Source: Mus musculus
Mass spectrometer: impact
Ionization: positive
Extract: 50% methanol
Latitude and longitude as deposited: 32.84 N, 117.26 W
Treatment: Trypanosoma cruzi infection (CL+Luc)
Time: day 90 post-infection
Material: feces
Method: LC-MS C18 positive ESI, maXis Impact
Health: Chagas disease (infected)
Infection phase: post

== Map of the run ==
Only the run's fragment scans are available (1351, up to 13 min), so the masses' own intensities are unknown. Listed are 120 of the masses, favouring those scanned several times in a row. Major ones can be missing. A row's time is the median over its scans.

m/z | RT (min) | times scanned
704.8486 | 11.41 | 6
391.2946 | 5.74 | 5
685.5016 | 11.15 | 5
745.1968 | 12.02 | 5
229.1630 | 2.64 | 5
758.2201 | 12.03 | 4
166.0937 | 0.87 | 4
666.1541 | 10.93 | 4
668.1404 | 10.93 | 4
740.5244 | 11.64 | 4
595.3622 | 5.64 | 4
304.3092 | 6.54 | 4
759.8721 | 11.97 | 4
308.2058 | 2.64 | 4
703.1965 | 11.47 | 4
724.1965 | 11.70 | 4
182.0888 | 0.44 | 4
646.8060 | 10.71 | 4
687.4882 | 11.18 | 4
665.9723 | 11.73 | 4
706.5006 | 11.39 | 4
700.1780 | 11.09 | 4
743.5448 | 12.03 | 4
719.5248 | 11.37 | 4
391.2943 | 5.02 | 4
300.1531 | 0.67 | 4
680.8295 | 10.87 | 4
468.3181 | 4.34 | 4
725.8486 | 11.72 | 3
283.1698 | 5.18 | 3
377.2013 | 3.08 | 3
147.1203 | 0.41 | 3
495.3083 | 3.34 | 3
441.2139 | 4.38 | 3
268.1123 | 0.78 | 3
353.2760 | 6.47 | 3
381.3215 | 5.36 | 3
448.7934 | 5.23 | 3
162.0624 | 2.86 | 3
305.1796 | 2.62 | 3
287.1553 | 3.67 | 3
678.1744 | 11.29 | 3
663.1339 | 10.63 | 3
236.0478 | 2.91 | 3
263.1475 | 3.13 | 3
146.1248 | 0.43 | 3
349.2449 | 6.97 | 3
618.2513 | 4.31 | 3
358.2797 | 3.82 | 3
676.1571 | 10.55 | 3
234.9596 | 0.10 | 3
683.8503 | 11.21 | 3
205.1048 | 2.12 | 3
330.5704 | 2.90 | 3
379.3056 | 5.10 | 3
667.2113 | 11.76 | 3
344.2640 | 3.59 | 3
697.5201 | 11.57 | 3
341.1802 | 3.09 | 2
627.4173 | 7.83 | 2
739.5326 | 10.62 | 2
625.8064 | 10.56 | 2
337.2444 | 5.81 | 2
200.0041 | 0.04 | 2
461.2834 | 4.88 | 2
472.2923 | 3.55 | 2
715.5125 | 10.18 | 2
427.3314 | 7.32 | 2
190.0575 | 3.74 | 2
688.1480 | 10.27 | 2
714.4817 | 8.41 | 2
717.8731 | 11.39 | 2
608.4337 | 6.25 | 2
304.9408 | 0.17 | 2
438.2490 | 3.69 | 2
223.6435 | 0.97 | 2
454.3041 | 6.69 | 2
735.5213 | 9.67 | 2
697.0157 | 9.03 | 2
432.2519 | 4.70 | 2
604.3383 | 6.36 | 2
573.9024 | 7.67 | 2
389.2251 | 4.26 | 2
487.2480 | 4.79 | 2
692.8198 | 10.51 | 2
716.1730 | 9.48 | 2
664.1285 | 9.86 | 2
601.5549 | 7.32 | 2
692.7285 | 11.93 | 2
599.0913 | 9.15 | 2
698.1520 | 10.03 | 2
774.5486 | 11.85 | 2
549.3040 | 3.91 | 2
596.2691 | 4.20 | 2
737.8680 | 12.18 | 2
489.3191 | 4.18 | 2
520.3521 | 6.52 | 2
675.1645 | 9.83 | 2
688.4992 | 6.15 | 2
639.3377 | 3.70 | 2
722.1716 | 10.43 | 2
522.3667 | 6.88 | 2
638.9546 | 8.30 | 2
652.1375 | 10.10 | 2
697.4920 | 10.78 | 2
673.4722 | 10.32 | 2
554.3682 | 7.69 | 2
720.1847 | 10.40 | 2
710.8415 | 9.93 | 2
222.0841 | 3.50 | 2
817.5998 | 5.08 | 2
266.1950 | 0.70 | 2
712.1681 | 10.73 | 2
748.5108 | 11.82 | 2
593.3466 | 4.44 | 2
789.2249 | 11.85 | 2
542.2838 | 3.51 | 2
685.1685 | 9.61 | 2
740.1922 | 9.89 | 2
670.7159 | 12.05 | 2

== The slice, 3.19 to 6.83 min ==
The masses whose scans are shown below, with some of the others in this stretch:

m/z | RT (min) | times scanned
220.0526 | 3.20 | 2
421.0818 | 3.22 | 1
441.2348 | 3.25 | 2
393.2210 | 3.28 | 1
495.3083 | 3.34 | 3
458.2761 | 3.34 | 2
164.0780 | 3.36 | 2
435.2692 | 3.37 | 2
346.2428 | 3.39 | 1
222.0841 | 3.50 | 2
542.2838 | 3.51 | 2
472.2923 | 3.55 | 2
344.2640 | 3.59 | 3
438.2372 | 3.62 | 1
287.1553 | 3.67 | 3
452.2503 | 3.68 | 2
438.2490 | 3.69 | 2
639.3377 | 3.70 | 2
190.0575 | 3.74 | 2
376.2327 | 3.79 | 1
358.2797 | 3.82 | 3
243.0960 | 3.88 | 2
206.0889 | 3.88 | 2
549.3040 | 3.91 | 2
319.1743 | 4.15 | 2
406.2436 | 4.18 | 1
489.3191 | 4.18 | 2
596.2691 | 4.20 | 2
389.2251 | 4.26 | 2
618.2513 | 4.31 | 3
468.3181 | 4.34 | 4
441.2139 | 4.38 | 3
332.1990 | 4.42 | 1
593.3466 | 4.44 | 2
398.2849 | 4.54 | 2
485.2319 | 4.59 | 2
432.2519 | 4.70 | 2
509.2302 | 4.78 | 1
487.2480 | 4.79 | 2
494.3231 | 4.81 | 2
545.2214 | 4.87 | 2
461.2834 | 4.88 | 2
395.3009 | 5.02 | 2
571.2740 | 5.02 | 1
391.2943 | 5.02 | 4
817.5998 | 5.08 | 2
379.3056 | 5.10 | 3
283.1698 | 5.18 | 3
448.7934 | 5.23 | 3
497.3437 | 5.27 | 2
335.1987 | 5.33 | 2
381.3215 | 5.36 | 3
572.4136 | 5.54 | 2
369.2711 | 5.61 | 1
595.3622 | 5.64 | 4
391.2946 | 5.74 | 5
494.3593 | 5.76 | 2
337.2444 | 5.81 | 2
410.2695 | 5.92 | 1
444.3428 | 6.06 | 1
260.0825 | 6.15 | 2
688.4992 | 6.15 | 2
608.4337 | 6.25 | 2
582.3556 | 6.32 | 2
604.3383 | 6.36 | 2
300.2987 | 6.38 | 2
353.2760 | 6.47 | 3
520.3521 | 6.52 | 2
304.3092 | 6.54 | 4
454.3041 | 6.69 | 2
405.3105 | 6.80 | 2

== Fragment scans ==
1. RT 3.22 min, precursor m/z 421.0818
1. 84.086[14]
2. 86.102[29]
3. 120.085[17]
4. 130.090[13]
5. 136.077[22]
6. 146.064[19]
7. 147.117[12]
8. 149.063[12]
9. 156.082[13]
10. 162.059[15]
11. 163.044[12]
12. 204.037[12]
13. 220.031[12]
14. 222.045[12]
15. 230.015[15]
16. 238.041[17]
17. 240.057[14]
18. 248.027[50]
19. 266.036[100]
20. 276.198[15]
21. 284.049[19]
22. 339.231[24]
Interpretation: Formula: undetermined. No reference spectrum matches.

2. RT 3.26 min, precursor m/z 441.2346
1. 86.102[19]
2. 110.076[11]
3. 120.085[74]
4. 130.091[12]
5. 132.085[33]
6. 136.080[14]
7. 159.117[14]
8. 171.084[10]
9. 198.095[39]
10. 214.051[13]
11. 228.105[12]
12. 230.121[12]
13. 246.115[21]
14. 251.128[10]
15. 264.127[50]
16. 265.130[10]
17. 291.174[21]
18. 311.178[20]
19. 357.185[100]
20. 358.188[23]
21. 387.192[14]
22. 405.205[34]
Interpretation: Formula: undetermined. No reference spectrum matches.

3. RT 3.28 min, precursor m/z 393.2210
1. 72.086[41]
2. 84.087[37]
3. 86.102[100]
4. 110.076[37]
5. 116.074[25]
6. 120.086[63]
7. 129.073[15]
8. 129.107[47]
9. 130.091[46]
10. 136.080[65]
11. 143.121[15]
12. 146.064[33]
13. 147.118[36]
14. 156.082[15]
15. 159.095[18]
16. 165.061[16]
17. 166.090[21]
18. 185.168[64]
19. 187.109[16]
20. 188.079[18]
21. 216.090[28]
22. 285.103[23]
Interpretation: Formula: undetermined. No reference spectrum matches.

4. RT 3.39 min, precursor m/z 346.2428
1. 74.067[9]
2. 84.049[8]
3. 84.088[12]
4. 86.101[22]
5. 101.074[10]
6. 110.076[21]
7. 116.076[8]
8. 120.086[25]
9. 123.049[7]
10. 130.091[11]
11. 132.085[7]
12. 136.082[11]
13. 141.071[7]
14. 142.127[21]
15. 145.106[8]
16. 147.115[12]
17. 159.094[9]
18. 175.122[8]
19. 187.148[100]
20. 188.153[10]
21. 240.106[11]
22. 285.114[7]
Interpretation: Ion formula probably C21H32NO3+. This scan alone may not settle the call. Some main peaks are unassigned, so the spectrum may be mixed.

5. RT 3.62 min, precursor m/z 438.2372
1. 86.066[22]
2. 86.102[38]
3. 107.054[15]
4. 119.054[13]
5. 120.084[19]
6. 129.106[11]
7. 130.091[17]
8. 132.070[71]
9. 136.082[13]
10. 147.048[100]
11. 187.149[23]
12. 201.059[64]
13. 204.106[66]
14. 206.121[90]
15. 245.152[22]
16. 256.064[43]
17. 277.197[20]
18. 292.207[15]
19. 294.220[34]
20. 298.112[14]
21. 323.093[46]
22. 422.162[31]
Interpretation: Ion formula probably C25H32N3O4+. This scan alone may not settle the call. Some main peaks are unassigned, so the spectrum may be mixed.

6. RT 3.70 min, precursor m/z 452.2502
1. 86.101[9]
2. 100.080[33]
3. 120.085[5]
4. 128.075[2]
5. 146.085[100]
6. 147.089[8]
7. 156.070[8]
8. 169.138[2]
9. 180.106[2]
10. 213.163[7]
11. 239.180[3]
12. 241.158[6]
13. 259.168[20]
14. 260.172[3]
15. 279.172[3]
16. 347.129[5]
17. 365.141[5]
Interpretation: Ion formula probably C20H38NO10+. This spectrum alone may not be enough to confirm it. Some main peaks are unassigned, so the spectrum may be mixed.

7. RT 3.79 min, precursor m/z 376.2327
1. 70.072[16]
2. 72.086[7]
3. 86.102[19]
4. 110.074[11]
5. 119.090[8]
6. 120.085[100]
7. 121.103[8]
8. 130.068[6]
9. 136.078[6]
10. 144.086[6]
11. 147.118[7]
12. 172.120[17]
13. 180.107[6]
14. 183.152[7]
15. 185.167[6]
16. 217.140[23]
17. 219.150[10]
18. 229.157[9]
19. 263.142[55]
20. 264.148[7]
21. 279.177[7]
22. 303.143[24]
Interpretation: Formula: undetermined. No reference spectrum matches.

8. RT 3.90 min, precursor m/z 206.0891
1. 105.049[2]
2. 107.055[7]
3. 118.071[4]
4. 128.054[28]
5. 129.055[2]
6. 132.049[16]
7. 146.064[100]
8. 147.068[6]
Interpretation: Tentative formulas, best first: C8H11F3N3+, score 1.00. The first would be C8H10F3N3 as [M+H]+. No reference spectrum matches.

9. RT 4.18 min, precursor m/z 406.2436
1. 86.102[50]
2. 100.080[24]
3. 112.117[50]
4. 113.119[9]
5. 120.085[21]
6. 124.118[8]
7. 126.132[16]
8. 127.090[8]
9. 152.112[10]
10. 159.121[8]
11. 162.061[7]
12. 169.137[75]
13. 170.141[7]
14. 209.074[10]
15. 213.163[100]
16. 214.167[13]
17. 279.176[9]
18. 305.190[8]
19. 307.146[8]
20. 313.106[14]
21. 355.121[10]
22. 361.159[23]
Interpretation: Ion formula probably C17H37NNaO8+. This ion alone may not settle the call. Some main peaks are unassigned, so the spectrum may be mixed.

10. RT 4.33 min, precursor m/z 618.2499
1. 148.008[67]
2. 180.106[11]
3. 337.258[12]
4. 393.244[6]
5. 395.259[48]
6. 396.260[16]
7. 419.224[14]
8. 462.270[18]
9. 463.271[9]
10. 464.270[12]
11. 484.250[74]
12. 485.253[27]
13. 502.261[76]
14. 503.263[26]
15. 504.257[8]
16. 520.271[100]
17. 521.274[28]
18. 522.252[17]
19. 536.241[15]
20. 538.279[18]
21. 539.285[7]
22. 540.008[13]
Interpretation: Ion formula probably C26H46NNaO10PS+.
Peak formulas, by exact mass:
m/z 180.106 C7H18NO2S+
m/z 148.008 C4H6NO3S+
Ranked candidates for C26H46NO10PS [M+Na]+:
CC(CCC(=O)NCCS(=O)(=O)O)C1CCC2C3C(O)CC4CC(OP(=O)(O)O)CCC4(C)C3CC(O)C12C, p=14%
other, p=86%

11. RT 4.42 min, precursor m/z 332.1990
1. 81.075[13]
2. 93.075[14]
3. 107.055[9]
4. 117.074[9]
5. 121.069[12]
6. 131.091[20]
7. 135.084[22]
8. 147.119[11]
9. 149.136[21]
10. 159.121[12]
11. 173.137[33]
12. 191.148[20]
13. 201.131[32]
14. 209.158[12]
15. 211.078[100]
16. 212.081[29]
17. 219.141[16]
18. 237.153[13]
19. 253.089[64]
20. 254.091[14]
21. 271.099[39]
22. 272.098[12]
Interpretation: Formula: undetermined. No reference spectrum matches.

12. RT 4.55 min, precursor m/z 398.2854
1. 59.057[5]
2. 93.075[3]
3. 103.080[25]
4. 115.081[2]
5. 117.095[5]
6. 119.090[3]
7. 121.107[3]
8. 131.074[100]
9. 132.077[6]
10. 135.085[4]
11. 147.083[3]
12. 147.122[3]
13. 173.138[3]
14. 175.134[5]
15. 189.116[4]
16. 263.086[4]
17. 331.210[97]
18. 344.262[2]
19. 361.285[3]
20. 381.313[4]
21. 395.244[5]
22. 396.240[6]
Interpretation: Tentative formulas, best first: C21H40N3O2S+, score 0.08. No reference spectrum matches.

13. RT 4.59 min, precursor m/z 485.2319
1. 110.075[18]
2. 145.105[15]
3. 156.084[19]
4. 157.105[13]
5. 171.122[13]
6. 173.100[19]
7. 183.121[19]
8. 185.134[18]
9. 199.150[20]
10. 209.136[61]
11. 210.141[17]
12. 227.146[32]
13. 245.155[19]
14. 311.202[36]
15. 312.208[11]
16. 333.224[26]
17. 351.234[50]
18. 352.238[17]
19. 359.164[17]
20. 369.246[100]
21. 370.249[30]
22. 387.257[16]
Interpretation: Ion formula probably C24H38O8P+. Some main peaks are unassigned, so the spectrum may be mixed.

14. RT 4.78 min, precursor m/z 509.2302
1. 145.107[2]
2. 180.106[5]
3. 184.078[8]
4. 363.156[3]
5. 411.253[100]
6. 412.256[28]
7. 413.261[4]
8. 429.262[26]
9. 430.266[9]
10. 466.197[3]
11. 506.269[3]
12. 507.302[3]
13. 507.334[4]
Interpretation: Precursor loses HPO3 to 429.262, H3PO4 to 411.253. Formula: undetermined. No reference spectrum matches.

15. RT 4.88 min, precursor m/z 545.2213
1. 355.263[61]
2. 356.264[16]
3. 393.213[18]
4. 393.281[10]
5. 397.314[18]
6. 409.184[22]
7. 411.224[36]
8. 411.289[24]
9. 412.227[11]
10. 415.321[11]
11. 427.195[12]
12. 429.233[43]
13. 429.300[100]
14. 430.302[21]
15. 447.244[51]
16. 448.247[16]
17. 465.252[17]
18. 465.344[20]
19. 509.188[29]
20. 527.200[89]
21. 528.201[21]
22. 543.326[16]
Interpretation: Precursor loses HPO3 to 465.252, H3PO4 to 447.244. Formula: undetermined. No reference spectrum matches.

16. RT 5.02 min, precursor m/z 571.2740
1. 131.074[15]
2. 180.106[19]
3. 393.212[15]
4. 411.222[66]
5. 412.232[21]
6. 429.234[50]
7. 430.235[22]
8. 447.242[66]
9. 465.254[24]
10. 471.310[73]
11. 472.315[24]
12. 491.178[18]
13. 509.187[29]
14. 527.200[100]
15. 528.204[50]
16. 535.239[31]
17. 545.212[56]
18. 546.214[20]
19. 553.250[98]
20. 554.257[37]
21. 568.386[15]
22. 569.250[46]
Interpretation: Ion formula probably C27H48KO8S+. This ion alone may not settle the call.

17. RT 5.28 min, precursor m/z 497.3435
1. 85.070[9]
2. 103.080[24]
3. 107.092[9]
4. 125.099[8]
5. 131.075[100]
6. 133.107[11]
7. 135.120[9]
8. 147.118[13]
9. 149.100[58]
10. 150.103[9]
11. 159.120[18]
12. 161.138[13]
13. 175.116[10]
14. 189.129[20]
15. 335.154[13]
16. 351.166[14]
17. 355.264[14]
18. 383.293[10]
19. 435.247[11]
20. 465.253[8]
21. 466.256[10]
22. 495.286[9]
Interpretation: Ion formula probably C27H49N2O4S+. This ion alone may not settle the call.
Peak formulas, by exact mass:
m/z 383.293 C21H39N2O4+ (loss of C6H10S)
m/z 189.129 C13H17O+
m/z 175.116 C9H19OS+
m/z 161.138 C9H21S+
m/z 159.120 C9H19S+
m/z 149.100 C7H17OS+
m/z 147.118 C11H15+

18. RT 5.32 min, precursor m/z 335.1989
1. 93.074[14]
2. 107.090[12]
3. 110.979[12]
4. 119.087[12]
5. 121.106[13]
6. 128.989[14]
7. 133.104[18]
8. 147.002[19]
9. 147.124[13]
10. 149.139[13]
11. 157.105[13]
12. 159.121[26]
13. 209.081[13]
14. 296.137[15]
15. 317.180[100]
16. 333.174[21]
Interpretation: Formula: undetermined. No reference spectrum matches.

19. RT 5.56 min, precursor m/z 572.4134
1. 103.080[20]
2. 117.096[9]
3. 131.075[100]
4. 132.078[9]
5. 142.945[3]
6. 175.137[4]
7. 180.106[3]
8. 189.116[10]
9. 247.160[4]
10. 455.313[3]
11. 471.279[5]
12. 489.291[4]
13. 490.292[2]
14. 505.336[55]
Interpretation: Ion formula probably C31H58NO8+. This spectrum alone may not be enough to confirm it.

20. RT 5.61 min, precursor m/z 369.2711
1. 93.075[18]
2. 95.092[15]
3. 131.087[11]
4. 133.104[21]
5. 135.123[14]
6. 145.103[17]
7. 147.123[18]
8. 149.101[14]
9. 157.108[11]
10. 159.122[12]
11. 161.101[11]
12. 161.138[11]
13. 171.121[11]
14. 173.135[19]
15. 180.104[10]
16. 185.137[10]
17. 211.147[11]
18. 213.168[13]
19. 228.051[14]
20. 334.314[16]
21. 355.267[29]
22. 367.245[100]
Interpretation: Formula: undetermined. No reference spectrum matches.

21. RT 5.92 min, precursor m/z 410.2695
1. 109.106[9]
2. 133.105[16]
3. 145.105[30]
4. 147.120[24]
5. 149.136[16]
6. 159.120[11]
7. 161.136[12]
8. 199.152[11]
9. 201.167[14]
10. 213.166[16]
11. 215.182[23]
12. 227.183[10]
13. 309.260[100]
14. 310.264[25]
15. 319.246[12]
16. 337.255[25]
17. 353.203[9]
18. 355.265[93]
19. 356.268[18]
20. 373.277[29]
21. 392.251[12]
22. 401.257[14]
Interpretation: Formula: undetermined. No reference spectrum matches.

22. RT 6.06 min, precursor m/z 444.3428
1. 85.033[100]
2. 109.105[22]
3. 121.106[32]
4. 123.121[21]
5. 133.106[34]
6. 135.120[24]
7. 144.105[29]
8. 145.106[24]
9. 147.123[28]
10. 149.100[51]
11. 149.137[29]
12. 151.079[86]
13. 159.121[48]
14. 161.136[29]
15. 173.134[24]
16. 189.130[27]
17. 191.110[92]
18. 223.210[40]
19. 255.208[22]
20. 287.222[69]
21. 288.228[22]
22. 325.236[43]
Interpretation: Formula: undetermined. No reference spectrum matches.

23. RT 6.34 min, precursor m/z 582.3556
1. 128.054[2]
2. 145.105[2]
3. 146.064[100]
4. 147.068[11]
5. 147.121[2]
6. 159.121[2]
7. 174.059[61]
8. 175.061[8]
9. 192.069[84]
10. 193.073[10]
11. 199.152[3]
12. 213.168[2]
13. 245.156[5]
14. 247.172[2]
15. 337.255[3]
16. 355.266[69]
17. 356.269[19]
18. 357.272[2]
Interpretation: Ion formula probably C30H50N3O6S+. What was isolated is the M+2 isotope of that ion.

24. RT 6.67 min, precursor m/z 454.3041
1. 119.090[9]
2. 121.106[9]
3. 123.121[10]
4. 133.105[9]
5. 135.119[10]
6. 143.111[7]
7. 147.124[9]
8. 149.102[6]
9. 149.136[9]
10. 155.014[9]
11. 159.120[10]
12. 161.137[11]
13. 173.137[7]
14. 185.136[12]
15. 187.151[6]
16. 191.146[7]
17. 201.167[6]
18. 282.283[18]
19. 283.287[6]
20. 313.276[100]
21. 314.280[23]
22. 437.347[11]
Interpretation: Formula: undetermined. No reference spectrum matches.

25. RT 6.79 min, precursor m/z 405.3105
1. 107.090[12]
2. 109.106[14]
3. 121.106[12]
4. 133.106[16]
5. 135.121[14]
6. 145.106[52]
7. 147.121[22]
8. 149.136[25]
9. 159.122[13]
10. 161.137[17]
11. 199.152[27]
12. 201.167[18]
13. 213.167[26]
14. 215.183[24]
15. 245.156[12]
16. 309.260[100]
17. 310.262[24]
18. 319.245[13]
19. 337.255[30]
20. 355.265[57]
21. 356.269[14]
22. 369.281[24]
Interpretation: Ion formula probably C27H42NaO+. This ion alone may not settle the call. Some main peaks are unassigned, so the spectrum may be mixed.

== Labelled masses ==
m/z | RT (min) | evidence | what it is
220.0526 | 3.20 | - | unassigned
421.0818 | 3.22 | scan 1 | unassigned
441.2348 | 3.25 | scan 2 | unassigned
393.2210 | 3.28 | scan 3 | unassigned
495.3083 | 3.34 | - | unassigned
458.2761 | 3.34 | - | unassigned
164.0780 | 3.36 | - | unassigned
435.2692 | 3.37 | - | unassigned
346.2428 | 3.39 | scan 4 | tentatively C21H32NO3+ (the spectrum may be mixed)
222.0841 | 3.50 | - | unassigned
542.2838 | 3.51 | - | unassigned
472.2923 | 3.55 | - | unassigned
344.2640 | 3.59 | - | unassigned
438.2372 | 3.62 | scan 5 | tentatively C25H32N3O4+ (the spectrum may be mixed)
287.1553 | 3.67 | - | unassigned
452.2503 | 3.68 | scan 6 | tentatively C20H38NO10+ (the spectrum may be mixed)
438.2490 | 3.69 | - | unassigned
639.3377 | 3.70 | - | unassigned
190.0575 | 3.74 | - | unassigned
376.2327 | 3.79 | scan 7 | unassigned
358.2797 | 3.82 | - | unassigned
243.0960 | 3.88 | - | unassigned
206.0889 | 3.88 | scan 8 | unassigned
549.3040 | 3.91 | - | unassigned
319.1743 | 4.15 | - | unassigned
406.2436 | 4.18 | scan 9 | tentatively C17H37NNaO8+ (the spectrum may be mixed)
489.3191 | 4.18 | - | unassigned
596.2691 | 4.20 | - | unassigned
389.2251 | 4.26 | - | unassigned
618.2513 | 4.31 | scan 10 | tentatively C26H46NNaO10PS+
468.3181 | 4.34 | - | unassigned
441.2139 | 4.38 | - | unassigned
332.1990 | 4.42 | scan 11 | unassigned
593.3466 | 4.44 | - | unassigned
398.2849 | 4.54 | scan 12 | unassigned
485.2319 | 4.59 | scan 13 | tentatively C24H38O8P+ (the spectrum may be mixed)
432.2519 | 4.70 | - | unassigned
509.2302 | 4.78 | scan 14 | unassigned
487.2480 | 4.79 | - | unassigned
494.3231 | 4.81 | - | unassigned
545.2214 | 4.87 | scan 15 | unassigned
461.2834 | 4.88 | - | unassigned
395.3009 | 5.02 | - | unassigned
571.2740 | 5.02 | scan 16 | tentatively C27H48KO8S+
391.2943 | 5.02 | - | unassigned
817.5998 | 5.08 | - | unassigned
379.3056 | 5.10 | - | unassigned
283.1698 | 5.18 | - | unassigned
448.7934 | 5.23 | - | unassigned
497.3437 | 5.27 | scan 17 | tentatively C27H49N2O4S+
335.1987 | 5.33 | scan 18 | unassigned
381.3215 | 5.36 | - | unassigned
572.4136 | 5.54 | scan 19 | tentatively C31H58NO8+
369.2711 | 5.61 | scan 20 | unassigned
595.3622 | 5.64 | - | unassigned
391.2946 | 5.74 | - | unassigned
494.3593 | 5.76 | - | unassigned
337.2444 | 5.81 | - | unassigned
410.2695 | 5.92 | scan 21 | unassigned
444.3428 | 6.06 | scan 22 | unassigned
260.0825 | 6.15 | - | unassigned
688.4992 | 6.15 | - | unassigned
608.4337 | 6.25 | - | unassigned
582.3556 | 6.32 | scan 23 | perhaps an isotope peak of C30H50N3O6S+
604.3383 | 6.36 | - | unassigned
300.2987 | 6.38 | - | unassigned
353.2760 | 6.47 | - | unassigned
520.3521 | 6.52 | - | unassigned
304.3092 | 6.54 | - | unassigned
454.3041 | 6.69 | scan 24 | unassigned
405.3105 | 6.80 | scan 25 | tentatively C27H42NaO+ (the spectrum may be mixed)